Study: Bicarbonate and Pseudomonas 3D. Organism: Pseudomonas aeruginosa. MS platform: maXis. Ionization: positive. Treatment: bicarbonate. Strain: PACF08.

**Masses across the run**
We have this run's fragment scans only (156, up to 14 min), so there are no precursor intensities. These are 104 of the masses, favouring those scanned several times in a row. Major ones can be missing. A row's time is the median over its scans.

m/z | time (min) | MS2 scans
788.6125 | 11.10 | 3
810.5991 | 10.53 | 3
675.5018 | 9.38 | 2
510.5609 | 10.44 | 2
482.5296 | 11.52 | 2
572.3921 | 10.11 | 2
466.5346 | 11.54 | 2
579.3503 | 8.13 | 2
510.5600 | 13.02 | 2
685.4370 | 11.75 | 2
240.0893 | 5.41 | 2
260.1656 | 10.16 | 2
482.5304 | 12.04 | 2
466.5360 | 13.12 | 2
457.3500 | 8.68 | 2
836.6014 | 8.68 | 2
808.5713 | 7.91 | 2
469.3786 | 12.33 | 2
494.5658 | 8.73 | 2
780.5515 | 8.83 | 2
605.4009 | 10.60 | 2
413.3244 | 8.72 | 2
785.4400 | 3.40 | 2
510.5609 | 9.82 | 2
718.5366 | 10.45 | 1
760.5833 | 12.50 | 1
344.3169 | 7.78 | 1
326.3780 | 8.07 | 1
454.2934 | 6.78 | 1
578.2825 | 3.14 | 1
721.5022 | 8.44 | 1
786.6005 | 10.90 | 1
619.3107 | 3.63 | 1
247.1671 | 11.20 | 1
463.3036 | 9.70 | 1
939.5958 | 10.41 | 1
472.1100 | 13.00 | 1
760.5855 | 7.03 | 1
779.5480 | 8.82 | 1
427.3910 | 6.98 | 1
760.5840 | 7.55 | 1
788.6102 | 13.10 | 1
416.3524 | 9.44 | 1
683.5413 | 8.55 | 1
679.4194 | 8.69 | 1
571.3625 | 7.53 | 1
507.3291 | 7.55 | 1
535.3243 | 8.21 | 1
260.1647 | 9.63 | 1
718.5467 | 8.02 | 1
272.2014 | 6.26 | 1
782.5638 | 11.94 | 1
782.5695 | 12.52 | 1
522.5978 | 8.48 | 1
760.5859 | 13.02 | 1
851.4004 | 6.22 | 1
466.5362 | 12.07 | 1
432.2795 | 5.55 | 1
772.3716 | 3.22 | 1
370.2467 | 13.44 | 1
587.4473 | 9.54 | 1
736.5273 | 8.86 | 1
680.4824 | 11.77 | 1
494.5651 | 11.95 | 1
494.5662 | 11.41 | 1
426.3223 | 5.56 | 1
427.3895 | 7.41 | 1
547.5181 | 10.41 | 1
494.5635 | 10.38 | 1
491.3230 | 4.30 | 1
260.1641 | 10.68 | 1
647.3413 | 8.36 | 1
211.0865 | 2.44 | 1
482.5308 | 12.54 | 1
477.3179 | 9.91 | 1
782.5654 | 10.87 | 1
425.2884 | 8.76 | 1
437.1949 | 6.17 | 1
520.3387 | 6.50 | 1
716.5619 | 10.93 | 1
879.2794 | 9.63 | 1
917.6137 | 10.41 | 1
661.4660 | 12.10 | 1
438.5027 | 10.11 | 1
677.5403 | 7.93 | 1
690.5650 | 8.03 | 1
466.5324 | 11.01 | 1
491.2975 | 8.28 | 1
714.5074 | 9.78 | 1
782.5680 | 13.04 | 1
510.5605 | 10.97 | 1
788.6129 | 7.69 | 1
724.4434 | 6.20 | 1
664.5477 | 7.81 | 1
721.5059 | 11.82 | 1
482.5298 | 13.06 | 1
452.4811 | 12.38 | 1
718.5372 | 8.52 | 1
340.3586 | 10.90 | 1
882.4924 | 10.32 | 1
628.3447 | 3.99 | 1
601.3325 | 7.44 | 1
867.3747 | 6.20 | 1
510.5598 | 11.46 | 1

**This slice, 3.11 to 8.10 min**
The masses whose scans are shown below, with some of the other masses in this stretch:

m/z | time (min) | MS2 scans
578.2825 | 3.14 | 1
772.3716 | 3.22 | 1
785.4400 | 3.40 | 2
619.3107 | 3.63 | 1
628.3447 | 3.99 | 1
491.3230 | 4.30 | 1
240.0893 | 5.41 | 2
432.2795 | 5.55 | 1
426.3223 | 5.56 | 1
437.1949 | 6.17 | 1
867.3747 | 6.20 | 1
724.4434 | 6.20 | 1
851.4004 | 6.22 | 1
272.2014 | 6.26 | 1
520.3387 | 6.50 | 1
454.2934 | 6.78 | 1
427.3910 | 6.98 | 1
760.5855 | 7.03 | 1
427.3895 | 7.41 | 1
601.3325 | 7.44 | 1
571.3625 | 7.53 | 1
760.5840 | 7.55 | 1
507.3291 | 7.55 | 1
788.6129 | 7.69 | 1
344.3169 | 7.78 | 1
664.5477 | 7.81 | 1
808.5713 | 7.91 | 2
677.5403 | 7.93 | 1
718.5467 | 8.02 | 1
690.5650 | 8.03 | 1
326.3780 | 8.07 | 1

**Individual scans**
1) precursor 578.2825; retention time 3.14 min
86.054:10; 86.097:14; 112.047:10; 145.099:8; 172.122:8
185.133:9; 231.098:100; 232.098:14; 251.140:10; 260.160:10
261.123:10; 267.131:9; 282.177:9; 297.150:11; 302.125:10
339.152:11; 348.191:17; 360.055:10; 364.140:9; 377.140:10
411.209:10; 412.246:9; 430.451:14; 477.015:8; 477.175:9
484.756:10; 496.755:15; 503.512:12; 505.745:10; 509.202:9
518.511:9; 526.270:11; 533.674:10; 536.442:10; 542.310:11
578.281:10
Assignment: Best ion formula, uncertain: C27H40N5O9+. A better scan would help confirm this.
Assigned peaks:
- 578.281 precursor
- 377.140 C14H23N3O9+•
- 364.140 C18H22NO7+
- 348.191 C18H26N3O4+
- 339.152 C11H23N4O8+
- 297.150 C19H21O3+
- 282.177 C9H24N5O5+
- 261.123 C14H17N2O3+
- 260.160 C11H22N3O4+
- 251.140 C13H19N2O3+
- 232.098 C13H14NO3+
- 231.098 C9H15N2O5+
- 185.133 C14H17+
- 86.097 C5H12N+
Candidates for C27H39N5O9 [M+H]+, with the chance of each:
- 7% CC(C)CC(NC(=O)C(C)N)C(=O)NC(Cc1ccc(O)cc1)C(=O)N1CCCC1C(=O)NC(CC(=O)O)C(=O)O (in silico)
- 3% CC(C)CC(NC(=O)C(CC(=O)O)NC(=O)C(N)Cc1ccc(O)cc1)C(=O)NC(C)C(=O)N1CCCC1C(=O)O
- 90% not listed

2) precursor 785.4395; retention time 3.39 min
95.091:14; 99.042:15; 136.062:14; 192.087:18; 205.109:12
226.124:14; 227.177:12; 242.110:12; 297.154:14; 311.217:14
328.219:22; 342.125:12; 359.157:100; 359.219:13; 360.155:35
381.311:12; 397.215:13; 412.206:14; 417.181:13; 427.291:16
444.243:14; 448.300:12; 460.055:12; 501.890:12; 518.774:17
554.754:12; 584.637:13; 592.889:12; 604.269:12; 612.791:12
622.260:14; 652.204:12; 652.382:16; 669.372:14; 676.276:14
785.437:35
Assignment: Likely formula C35H60N8O12 ([M+H]+, ion C35H61N8O12+). A better scan would help confirm this.
Assigned peaks:
- 785.437 precursor
- 604.269 C24H40N6O12+•
- 381.311 C22H41N2O3+
- 328.219 C11H30N5O6+
- 242.110 C5H16N5O6+
- 227.177 C12H23N2O2+
- 205.109 C10H13N4O+
- 136.062 C5H6N5+

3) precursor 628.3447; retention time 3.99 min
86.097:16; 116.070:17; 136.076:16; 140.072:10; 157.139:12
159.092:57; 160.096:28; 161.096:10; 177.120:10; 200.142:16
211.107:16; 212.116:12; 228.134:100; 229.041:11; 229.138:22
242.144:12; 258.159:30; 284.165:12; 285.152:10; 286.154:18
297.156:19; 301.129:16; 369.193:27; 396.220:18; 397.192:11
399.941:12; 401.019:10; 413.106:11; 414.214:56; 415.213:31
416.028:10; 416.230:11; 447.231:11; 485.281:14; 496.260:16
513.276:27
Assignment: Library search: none. Formula: undetermined. Low-mass fragments fit 136.076 C8H10NO+, 116.070 C5H10NO2+, 86.097 C5H12N+. Commonly read as 136.076 (tyrosine immonium), 86.097 (leucine or isoleucine immonium), though other structures fit.

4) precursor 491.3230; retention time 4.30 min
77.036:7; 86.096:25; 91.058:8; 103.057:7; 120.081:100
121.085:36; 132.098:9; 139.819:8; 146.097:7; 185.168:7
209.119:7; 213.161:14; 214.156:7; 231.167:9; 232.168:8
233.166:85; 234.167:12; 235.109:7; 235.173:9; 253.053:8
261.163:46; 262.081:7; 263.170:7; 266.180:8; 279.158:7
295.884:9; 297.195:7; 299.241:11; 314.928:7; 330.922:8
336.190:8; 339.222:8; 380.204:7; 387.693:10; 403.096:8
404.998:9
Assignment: Best ion formula, uncertain: C26H43N4O5+.
Assigned peaks:
- 336.190 C17H26N3O4+ (loss of C9H17NO)
- 297.195 C19H25N2O+ (loss of C7H18N2O4)
- 279.158 C16H23O4+
- 262.081 C12H12N3O4+
- 261.163 C20H21+
- 233.166 C14H21N2O+
- 232.168 C15H22NO+
- 214.156 C10H20N3O2+
- 146.097 C10H12N+
- 120.081 C8H10N+
- 86.096 C5H12N+
Candidates for C26H42N4O5 [M+H]+, with the chance of each:
- 13% CCC(C)C(NC(=O)C(NC(=O)C(CC(C)C)NC(=O)C(N)Cc1ccccc1)C(C)C)C(=O)O
- 4% CC(C)CC(NC(=O)C(N)Cc1ccccc1)C(=O)NC(CC(C)C)C(=O)NC(C(=O)O)C(C)C
- 83% not listed

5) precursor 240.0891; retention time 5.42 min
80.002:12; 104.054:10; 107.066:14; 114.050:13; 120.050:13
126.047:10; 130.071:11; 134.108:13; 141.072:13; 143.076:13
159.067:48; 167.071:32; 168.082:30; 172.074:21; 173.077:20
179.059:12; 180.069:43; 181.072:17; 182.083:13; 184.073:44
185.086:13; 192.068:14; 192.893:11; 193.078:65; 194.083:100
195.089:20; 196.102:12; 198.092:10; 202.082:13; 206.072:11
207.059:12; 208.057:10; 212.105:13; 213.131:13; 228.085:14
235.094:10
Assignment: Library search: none. Formula: undetermined. Neutral losses: CH2O2 to 194.083, C2H4O2 to 180.069.

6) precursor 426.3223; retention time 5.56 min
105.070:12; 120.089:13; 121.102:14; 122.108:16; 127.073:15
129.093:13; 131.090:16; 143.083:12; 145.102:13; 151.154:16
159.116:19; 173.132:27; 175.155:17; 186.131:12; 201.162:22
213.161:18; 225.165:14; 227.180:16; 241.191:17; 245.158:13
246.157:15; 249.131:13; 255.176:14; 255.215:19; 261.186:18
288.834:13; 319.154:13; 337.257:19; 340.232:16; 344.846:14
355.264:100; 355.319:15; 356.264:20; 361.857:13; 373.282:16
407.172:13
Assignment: Likely cholic acid, CC(CCC(=O)O)C1CCC2C3C(O)CC4CC(O)CCC4(C)C3CC(O)C12C or a close isomer (C24H40O5, [M+NH4]+). Much of the strong signal is not assigned to this ion.

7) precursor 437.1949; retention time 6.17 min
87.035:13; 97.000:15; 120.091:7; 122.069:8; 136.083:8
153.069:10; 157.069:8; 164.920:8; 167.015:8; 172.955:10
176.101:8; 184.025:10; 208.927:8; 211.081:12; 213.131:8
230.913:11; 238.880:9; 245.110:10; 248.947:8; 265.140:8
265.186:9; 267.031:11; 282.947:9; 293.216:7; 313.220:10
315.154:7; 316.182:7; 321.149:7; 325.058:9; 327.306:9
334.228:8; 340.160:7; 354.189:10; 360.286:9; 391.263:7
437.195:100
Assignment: Best ion formula, uncertain: C24H30NaO6+. A better scan would help confirm this.

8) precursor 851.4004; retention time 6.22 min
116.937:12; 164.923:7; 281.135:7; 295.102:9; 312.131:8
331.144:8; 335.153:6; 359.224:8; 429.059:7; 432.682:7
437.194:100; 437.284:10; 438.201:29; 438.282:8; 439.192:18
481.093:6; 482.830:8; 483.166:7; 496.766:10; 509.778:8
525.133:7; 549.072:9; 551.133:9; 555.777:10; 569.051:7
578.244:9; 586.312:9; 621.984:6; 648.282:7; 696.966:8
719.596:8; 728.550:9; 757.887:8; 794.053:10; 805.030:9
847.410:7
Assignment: Best ion formula, uncertain: C48H60NaO12+. A better scan would help confirm this.
Assigned peaks:
- 551.133 C30H24NaO9+
- 525.133 C25H26NaO11+
- 483.166 C26H27O9+
- 481.093 C28H17O8+
- 359.224 C22H31O4+
- 295.102 C11H19O9+
- 281.135 C13H22NaO5+

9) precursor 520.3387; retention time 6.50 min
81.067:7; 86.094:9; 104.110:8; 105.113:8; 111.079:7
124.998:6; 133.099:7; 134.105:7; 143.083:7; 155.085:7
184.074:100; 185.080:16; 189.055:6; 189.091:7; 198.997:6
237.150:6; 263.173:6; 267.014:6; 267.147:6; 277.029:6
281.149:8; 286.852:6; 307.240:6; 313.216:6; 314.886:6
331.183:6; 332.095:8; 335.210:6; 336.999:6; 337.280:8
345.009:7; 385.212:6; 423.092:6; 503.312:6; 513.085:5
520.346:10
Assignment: Likely formula C26H50NO7P ([M+H]+, ion C26H51NO7P+).
Assigned peaks:
- 503.312 C26H48O7P+ (loss of NH3)
- 281.149 C12H26O5P+
- 237.150 C14H21O3+
- 189.091 C12H13O2+
- 189.055 C11H9O3+
- 184.074 C5H15NO4P+
- 155.085 C12H11+

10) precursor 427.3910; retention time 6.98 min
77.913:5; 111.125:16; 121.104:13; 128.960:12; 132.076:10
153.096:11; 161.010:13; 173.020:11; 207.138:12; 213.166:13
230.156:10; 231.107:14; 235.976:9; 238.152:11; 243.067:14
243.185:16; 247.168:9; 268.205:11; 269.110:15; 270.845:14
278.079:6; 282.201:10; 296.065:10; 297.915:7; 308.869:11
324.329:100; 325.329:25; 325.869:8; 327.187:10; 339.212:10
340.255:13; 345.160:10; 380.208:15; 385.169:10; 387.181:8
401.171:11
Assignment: Best ion formula, uncertain: C25H51N2O3+. A better scan would help confirm this. Much of the strong signal is not assigned to this ion.

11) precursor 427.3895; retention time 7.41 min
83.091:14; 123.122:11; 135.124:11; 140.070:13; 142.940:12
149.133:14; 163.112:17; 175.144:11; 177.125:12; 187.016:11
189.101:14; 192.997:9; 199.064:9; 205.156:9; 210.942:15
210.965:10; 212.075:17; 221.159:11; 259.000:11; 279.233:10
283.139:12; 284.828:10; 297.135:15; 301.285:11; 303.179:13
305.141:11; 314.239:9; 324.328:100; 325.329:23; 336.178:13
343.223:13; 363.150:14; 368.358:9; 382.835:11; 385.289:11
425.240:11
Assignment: Best ion formula, uncertain: C25H51N2O3+. Much of the strong signal is not assigned to this ion.

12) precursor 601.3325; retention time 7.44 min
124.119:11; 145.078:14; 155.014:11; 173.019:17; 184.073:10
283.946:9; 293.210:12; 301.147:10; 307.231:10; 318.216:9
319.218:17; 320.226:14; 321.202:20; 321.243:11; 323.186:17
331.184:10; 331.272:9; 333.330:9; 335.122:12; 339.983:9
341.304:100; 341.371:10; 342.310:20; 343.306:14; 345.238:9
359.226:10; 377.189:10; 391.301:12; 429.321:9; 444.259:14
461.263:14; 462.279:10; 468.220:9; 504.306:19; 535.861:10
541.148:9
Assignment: Tentatively the lipid LPI 18:0 (C27H53O12P, [M+H]+).
Assigned peaks:
- 429.321 C24H45O6+ (loss of C3H9O6P)
- 341.304 C21H41O3+
- 323.186 C18H27O5+
- 321.243 C20H33O3+
- 301.147 C11H25O9+
- 293.210 C18H29O3+
- 173.019 C3H10O6P+

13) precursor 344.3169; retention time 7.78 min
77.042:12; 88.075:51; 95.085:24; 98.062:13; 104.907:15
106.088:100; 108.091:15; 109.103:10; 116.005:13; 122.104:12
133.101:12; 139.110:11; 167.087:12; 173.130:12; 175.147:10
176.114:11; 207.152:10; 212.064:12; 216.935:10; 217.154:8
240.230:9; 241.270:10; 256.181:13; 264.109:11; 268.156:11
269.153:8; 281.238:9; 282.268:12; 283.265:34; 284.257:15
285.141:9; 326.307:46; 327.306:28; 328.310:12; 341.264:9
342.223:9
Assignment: Likely formula C20H41NO3 ([M+H]+, ion C20H42NO3+). Much of the strong signal is not assigned to this ion.

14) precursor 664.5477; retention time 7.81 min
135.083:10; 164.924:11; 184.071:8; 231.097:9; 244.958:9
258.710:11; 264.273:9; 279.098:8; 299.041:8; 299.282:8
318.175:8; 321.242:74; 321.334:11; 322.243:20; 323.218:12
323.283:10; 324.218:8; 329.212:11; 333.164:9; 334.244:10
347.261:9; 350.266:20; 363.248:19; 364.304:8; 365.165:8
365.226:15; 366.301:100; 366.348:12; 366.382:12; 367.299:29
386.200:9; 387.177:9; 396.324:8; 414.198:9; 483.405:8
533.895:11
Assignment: Best ion formula, uncertain: C40H74NO6+. A better scan would help confirm this.
Assigned peaks:
- 483.405 C29H55O5+ (loss of C11H19NO)
- 366.301 C22H40NO3+
- 364.304 C19H42NO5+
- 329.212 C21H29O3+
- 324.218 C18H30NO4+
- 321.242 C20H33O3+

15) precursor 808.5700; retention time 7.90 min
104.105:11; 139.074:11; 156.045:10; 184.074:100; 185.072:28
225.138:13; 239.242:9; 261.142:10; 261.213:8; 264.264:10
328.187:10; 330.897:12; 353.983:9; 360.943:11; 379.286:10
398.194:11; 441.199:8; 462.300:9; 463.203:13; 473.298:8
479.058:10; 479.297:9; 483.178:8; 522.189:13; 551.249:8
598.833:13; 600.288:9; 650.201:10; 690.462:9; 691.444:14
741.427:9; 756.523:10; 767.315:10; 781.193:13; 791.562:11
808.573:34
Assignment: Likely formula C42H82NO11P ([M+H]+, ion C42H83NO11P+).
Assigned peaks:
- 808.573 precursor
- 756.523 C42H77O9P+•
- 691.444 C35H66NO10P+•
- 462.300 C23H45NO6P+
- 379.286 C23H39O4+
- 328.187 C13H31NO6P+
- 184.074 C5H15NO4P+
- 156.045 C10H6NO+
- 139.074 C8H11O2+
Candidates, with the chance of each:
- 45% CCCCCCCCCCCCCCCC(=O)OCC(COP(=O)([O-])OCC[N+](C)(C)C)OC(=O)CCCCCCCC1OOC(CCCCCCCC)O1 as [M+H]+
- 7% CCCCCCCCCCCCCCCC(=O)OCC(COP(=O)(O)OCC[N+](C)(C)C)OC(=O)CCCCCCCC1OOOC1CCCCCCCC as [M]+
- 48% not listed

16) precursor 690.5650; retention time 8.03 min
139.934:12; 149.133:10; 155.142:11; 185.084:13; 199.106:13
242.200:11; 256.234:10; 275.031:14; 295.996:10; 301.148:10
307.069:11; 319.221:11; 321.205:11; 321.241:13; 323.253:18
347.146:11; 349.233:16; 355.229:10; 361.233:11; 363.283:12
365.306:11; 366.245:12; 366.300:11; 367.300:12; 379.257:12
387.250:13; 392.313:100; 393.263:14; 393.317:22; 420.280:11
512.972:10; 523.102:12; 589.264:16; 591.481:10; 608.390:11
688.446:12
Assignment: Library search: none. Formula: undetermined. Low-mass fragments fit 149.133 C11H17+.

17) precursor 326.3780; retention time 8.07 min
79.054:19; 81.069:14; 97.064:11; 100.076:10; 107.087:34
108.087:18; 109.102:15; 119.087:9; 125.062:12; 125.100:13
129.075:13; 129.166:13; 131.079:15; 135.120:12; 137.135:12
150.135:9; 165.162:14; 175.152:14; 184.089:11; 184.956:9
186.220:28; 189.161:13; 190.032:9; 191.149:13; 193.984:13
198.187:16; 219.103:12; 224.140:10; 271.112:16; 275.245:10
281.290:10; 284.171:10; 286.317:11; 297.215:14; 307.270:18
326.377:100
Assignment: Best ion formula, uncertain: C22H48N+. Much of the strong signal is not assigned to this ion.

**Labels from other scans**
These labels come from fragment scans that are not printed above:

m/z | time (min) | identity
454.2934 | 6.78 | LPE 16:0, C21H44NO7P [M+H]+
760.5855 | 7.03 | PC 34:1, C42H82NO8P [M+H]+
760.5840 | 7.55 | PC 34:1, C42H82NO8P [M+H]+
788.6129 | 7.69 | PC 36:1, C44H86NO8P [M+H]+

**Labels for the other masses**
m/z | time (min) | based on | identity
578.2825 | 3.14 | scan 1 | tentatively C27H40N5O9+
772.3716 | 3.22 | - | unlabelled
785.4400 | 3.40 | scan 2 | probably C35H60N8O12 [M+H]+
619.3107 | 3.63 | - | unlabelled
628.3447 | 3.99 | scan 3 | unlabelled
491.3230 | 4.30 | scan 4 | tentatively C26H43N4O5+
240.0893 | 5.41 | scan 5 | unlabelled
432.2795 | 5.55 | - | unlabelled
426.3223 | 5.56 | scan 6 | likely cholic acid or an isomer, C24H40O5 [M+NH4]+ (the spectrum may be mixed)
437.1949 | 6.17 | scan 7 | tentatively C24H30NaO6+
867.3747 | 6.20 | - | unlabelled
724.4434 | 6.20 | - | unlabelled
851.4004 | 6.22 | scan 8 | tentatively C48H60NaO12+
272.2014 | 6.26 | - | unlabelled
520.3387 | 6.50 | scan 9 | probably C26H50NO7P [M+H]+
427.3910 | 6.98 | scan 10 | tentatively C25H51N2O3+ (the spectrum may be mixed)
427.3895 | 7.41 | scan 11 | tentatively C25H51N2O3+ (the spectrum may be mixed)
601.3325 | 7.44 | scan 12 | tentatively LPI 18:0, C27H53O12P [M+H]+
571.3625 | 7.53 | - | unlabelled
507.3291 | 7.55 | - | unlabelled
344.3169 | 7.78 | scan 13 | probably C20H41NO3 [M+H]+ (the spectrum may be mixed)
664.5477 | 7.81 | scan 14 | tentatively C40H74NO6+
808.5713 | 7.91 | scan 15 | probably C42H82NO11P [M+H]+
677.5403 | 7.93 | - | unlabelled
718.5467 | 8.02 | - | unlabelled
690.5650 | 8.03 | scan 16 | unlabelled
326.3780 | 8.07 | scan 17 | tentatively C22H48N+ (the spectrum may be mixed)